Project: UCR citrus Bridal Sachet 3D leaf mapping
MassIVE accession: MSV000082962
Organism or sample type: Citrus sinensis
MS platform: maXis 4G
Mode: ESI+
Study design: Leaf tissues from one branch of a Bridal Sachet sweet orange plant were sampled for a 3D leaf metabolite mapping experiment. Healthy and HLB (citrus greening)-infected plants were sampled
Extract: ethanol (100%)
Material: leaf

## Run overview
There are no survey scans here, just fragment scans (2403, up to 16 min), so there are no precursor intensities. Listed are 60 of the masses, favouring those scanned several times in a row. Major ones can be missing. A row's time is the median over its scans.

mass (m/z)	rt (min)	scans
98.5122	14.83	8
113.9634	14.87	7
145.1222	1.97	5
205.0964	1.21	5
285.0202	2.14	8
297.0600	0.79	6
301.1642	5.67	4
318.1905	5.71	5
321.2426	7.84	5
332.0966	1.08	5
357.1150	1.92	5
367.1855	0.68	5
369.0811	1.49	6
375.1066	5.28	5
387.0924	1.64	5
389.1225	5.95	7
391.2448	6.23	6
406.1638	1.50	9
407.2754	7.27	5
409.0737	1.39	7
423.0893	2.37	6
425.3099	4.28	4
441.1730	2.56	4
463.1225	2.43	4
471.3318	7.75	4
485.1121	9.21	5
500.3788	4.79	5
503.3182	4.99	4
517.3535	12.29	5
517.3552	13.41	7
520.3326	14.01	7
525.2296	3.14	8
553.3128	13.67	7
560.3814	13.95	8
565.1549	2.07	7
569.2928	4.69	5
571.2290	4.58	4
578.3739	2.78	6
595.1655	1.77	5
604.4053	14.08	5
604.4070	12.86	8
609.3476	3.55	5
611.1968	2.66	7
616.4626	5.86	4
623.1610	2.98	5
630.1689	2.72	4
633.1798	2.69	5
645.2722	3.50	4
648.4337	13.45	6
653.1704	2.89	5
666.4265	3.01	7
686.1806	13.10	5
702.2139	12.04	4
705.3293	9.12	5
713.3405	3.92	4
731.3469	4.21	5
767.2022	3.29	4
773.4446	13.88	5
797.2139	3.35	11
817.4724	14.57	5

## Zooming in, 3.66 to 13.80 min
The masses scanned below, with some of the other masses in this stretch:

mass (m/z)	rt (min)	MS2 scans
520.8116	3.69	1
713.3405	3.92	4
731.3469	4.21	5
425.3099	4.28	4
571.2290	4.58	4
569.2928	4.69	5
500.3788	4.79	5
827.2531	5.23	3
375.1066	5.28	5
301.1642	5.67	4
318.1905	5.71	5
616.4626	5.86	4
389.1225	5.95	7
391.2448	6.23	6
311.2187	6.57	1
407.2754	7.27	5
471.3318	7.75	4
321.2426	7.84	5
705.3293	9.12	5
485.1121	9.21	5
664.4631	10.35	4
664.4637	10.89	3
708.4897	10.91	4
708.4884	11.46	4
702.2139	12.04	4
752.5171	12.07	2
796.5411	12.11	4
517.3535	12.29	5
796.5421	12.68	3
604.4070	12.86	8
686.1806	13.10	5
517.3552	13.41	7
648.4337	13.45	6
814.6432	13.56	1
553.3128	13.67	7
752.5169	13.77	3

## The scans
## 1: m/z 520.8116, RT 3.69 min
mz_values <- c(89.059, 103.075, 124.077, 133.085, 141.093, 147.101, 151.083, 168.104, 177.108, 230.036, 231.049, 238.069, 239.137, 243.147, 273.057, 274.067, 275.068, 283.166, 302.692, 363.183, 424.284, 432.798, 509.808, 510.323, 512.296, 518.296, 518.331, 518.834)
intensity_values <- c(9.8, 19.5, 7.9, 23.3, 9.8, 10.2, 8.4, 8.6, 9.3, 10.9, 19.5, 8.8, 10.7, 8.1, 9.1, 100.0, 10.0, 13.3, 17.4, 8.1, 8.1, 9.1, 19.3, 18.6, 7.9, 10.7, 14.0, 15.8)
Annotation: Fragments with one fitting formula: 124.077 C7H10NO+, 89.059 C4H9O2+. No confident formula. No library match.

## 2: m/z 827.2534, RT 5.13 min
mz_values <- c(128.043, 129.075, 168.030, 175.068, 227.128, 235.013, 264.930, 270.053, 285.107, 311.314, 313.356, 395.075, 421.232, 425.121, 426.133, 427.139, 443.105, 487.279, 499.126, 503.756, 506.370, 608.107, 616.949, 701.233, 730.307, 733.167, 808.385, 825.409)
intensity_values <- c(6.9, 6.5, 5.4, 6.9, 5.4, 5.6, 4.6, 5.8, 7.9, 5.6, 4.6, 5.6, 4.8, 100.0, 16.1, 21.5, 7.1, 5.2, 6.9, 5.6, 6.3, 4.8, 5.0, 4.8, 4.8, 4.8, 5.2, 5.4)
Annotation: [2M+Na]+ of C21H22O8; a weak lead is Nobiletin, COc1ccc(-c2cc(=O)c3c(OC)c(OC)c(OC)c(OC)c3o2)cc1OC or something close to it. This ion alone may not settle the call.
Peak formulas, by exact mass:
- m/z 285.107 C15H18NaO4+
- m/z 227.128 C12H19O4+

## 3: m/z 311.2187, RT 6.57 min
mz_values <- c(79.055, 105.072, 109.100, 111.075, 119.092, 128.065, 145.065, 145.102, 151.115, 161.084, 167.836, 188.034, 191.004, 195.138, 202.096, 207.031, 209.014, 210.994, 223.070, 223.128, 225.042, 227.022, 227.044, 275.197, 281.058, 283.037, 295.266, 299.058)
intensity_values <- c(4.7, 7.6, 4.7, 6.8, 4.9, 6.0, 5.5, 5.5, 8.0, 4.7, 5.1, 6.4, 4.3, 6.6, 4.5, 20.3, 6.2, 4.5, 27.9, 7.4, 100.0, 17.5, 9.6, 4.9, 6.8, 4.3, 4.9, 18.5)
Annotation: Ion formula probably C18H31O4+. The call may need more than this one scan. Much of the strong signal is not assigned to this ion.

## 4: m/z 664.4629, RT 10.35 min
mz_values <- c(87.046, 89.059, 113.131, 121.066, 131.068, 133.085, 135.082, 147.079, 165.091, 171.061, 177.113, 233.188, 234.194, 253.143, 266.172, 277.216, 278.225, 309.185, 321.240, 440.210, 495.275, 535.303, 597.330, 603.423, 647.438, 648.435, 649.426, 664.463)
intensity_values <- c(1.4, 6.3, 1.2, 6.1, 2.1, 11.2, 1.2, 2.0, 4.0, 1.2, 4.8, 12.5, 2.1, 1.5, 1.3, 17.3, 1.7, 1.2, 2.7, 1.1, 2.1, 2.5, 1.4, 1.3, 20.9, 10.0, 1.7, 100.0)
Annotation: Composition C34H66NO11+; not identified further. Likely class: Benzene and substituted derivatives.
Peak formulas, by exact mass:
- m/z 664.463 precursor
- m/z 648.435 C33H62NO11+ (CH4 lost)
- m/z 647.438 C34H63O11+ (NH3 lost)
- m/z 495.275 C23H43O11+
- m/z 440.210 C18H34NO11+
- m/z 321.240 C20H33O3+
- m/z 309.185 C21H25O2+
- m/z 277.216 C18H29O2+
- m/z 253.143 C14H21O4+
- m/z 233.188 C16H25O+
- m/z 177.113 C8H17O4+
- m/z 165.091 C10H13O2+
- m/z 147.079 C10H11O+
- m/z 133.085 C6H13O3+
- m/z 113.131 C8H17+
- m/z 89.059 C4H9O2+

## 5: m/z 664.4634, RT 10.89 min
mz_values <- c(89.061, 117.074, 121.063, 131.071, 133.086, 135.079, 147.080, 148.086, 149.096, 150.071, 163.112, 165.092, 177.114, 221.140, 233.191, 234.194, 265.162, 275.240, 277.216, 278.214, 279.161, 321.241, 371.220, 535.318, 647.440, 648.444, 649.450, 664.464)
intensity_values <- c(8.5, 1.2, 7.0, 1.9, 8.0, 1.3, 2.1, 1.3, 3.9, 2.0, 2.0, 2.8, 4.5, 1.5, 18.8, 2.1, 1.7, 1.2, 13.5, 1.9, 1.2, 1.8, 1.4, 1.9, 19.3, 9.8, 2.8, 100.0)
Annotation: Composition C34H66NO11+; not identified further. Likely class: Benzene and substituted derivatives.
Peak formulas, by exact mass:
- m/z 664.464 precursor
- m/z 647.440 C34H63O11+ (NH3 lost)
- m/z 321.241 C20H33O3+
- m/z 277.216 C18H29O2+
- m/z 265.162 C12H25O6+
- m/z 233.191 C16H25O+
- m/z 163.112 C11H15O+
- m/z 149.096 C10H13O+
- m/z 147.080 C10H11O+
- m/z 135.079 C9H11O+
- m/z 133.086 C6H13O3+
- m/z 131.071 C6H11O3+
- m/z 121.063 C8H9O+
- m/z 89.061 C4H9O2+

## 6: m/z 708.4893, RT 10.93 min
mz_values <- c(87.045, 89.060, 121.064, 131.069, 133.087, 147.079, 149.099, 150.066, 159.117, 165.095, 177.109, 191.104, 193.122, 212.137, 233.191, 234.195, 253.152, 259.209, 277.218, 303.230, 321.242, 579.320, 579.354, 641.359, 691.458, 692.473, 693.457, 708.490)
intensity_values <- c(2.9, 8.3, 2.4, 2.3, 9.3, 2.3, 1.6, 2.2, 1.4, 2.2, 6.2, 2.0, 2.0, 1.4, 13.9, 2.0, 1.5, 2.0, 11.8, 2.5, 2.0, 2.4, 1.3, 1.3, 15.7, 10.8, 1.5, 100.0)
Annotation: Likely formula C36H66O12 ([M+NH4]+, ion C36H70NO12+).
Peak formulas, by exact mass:
- m/z 708.490 precursor
- m/z 691.458 C36H67O12+ (NH3 lost)
- m/z 321.242 C20H33O3+
- m/z 303.230 C20H31O2+
- m/z 233.191 C16H25O+
- m/z 193.122 C12H17O2+
- m/z 191.104 C12H15O2+
- m/z 159.117 C12H15+
- m/z 147.079 C10H11O+
- m/z 133.087 C6H13O3+
- m/z 131.069 C6H11O3+
- m/z 121.064 C8H9O+
- m/z 89.060 C4H9O2+
- m/z 87.045 C4H7O2+
Chance of each structure for C36H66O12 [M+NH4]+:
- Octoxynol-11, CC(C)(C)CC(C)(C)c1ccc(OCCOCCOCCOCCOCCOCCOCCOCCOCCOCCOCCO)cc1, p=51%
- CCCCCCCCc1ccc(OCCOCCOCCOCCOCCOCCOCCOCCOCCOCCOCCO)cc1, p=11%
- something else, p=38%

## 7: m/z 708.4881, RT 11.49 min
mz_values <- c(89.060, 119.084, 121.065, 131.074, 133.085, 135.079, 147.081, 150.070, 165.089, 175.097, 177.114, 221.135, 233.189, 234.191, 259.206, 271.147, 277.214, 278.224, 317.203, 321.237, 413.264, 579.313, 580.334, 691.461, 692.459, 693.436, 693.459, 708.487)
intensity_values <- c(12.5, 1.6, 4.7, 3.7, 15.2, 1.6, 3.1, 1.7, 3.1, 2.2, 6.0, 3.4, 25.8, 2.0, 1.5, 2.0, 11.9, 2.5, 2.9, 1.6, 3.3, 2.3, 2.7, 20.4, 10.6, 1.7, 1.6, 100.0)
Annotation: Composition C36H70NO12+; not identified further.
Peak formulas, by exact mass:
- m/z 708.487 precursor
- m/z 692.459 C35H66NO12+ (CH4 lost)
- m/z 691.461 C36H67O12+ (NH3 lost)
- m/z 580.334 C27H50NO12+
- m/z 277.214 C18H29O2+
- m/z 271.147 C21H19+
- m/z 259.206 C18H27O+
- m/z 233.189 C16H25O+
- m/z 221.135 C10H21O5+
- m/z 175.097 C8H15O4+
- m/z 165.089 C10H13O2+
- m/z 147.081 C10H11O+
- m/z 135.079 C9H11O+
- m/z 133.085 C6H13O3+
- m/z 121.065 C8H9O+
- m/z 119.084 C9H11+
- m/z 89.060 C4H9O2+

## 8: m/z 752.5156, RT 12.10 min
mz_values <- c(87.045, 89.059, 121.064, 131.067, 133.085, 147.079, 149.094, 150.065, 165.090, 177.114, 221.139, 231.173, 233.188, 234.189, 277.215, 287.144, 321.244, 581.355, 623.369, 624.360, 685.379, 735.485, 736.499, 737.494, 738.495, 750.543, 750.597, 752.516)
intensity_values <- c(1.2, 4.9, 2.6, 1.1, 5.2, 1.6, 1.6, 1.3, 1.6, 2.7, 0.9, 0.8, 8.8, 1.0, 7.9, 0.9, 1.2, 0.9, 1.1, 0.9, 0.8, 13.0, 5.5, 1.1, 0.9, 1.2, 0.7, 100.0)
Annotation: Composition C38H74NO13+; not identified further.
Peak formulas, by exact mass:
- m/z 752.516 precursor
- m/z 738.495 C37H72NO13+ (CH2 lost)
- m/z 735.485 C38H71O13+ (NH3 lost)
- m/z 624.360 C29H54NO13+
- m/z 581.355 C28H53O12+
- m/z 287.144 C21H19O+
- m/z 277.215 C18H29O2+
- m/z 233.188 C16H25O+
- m/z 231.173 C16H23O+
- m/z 221.139 C10H21O5+
- m/z 165.090 C10H13O2+
- m/z 149.094 C10H13O+
- m/z 147.079 C10H11O+
- m/z 133.085 C6H13O3+
- m/z 121.064 C8H9O+
- m/z 89.059 C4H9O2+
- m/z 87.045 C4H7O2+

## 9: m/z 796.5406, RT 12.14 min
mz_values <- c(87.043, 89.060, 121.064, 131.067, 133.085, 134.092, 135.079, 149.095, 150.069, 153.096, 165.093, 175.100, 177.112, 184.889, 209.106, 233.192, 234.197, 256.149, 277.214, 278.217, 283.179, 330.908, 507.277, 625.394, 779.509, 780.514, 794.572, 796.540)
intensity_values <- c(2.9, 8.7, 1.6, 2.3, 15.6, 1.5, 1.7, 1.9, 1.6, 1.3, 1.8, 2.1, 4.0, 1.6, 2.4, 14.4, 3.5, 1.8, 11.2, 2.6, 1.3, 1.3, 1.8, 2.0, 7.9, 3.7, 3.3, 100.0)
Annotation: Composition C40H78NO14+; not identified further.
Peak formulas, by exact mass:
- m/z 796.540 precursor
- m/z 779.509 C40H75O14+ (NH3 lost)
- m/z 507.277 C24H43O11+
- m/z 277.214 C18H29O2+
- m/z 177.112 C8H17O4+
- m/z 149.095 C10H13O+
- m/z 135.079 C9H11O+
- m/z 133.085 C6H13O3+
- m/z 121.064 C8H9O+
- m/z 89.060 C4H9O2+
- m/z 87.043 C4H7O2+

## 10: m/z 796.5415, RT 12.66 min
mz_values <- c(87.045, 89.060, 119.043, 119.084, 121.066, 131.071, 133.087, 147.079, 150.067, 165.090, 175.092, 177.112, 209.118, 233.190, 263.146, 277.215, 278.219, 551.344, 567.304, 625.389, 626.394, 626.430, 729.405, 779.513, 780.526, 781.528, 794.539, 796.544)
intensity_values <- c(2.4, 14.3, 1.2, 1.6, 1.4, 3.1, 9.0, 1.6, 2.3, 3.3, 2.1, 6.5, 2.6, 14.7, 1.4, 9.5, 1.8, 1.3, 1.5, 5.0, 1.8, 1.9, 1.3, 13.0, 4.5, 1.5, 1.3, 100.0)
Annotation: Composition C40H78NO14+; not identified further.
Peak formulas, by exact mass:
- m/z 779.513 C40H75O14+ (NH3 lost)
- m/z 567.304 C26H47O13+
- m/z 551.344 C27H51O11+
- m/z 277.215 C18H29O2+
- m/z 263.146 C12H23O6+
- m/z 233.190 C16H25O+
- m/z 209.118 C12H17O3+
- m/z 177.112 C8H17O4+
- m/z 165.090 C10H13O2+
- m/z 147.079 C10H11O+
- m/z 131.071 C6H11O3+
- m/z 121.066 C8H9O+
- m/z 119.084 C9H11+
- m/z 89.060 C4H9O2+
- m/z 87.045 C4H7O2+

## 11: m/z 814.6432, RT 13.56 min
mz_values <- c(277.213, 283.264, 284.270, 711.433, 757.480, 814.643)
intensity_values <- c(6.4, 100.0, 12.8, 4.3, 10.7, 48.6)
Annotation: Likely formula C46H84O10 ([M+NH4]+, ion C46H88NO10+).
Peak formulas, by exact mass:
- m/z 814.643 precursor
- m/z 283.264 C18H35O2+
- m/z 277.213 C18H29O2+
Chance of each structure for C46H84O10 [M+NH4]+:
- CCCCCCCCCCCCCCCC(=O)OCCOCCOCCOCCOCCOCCOCCOCCOc1ccc(CCCCCCCC)cc1, p=45%
- something else, p=55%

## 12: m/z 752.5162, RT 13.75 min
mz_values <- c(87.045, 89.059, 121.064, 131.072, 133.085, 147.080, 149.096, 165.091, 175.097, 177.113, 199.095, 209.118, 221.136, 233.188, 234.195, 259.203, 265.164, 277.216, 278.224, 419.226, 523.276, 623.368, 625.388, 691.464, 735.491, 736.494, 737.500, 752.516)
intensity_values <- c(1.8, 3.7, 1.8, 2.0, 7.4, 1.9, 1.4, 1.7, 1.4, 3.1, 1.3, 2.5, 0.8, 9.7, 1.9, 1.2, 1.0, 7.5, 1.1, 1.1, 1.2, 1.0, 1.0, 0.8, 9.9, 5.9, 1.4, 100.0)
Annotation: Composition C38H74NO13+; not identified further.
Peak formulas, by exact mass:
- m/z 752.516 precursor
- m/z 735.491 C38H71O13+ (NH3 lost)
- m/z 691.464 C36H67O12+ (C2H7NO lost)
- m/z 523.276 C24H43O12+
- m/z 419.226 C20H35O9+
- m/z 277.216 C18H29O2+
- m/z 265.164 C12H25O6+
- m/z 259.203 C18H27O+
- m/z 233.188 C16H25O+
- m/z 221.136 C10H21O5+
- m/z 209.118 C12H17O3+
- m/z 199.095 C10H15O4+
- m/z 177.113 C8H17O4+
- m/z 175.097 C8H15O4+
- m/z 165.091 C10H13O2+
- m/z 149.096 C10H13O+
- m/z 147.080 C10H11O+
- m/z 133.085 C6H13O3+
- m/z 121.064 C8H9O+
- m/z 89.059 C4H9O2+
- m/z 87.045 C4H7O2+

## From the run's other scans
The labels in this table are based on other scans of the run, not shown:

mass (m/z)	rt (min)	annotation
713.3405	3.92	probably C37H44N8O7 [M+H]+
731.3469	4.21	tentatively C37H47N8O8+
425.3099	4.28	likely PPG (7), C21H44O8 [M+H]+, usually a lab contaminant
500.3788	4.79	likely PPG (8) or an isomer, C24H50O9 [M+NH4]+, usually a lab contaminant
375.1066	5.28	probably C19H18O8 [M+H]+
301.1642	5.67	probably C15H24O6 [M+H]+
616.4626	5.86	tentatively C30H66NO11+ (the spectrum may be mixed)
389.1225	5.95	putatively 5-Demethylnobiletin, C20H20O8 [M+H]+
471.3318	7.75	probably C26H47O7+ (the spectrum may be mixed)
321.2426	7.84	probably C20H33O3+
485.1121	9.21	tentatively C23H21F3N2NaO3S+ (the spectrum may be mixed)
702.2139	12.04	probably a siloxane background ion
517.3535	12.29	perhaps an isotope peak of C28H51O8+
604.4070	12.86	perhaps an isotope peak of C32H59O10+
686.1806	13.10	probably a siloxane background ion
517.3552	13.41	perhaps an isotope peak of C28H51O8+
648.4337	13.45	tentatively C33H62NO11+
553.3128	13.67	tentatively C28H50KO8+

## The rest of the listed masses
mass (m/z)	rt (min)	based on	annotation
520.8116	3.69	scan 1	unlabelled
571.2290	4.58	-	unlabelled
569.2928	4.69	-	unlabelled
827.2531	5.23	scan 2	tentatively Nobiletin or an isomer, C21H22O8 [2M+Na]+
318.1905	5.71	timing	probably [M+NH4]+ of the molecule that gives 301.1642 (C15H24O6)
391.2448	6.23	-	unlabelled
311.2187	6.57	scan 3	tentatively C18H31O4+ (the spectrum may be mixed)
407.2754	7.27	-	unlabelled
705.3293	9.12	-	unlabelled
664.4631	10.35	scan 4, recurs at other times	C34H66NO11+ (perhaps background, or a peak's tail)
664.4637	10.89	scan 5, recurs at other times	C34H66NO11+ (perhaps background, or a peak's tail)
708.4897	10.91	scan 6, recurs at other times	probably C36H66O12 [M+NH4]+ (perhaps background, or a peak's tail)
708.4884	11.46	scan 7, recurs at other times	C36H70NO12+ (perhaps background, or a peak's tail)
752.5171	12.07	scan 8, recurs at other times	C38H74NO13+ (perhaps background, or a peak's tail)
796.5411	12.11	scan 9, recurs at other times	C40H78NO14+ (perhaps background, or a peak's tail)
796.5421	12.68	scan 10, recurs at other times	C40H78NO14+ (perhaps background, or a peak's tail)
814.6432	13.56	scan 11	probably C46H84O10 [M+NH4]+
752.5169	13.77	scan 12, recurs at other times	C38H74NO13+ (perhaps background, or a peak's tail)

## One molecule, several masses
- At 5.67 min, 2 masses probably come from one molecule, C15H24O6: 301.1642 [M+H]+ and 318.1905 [M+NH4]+.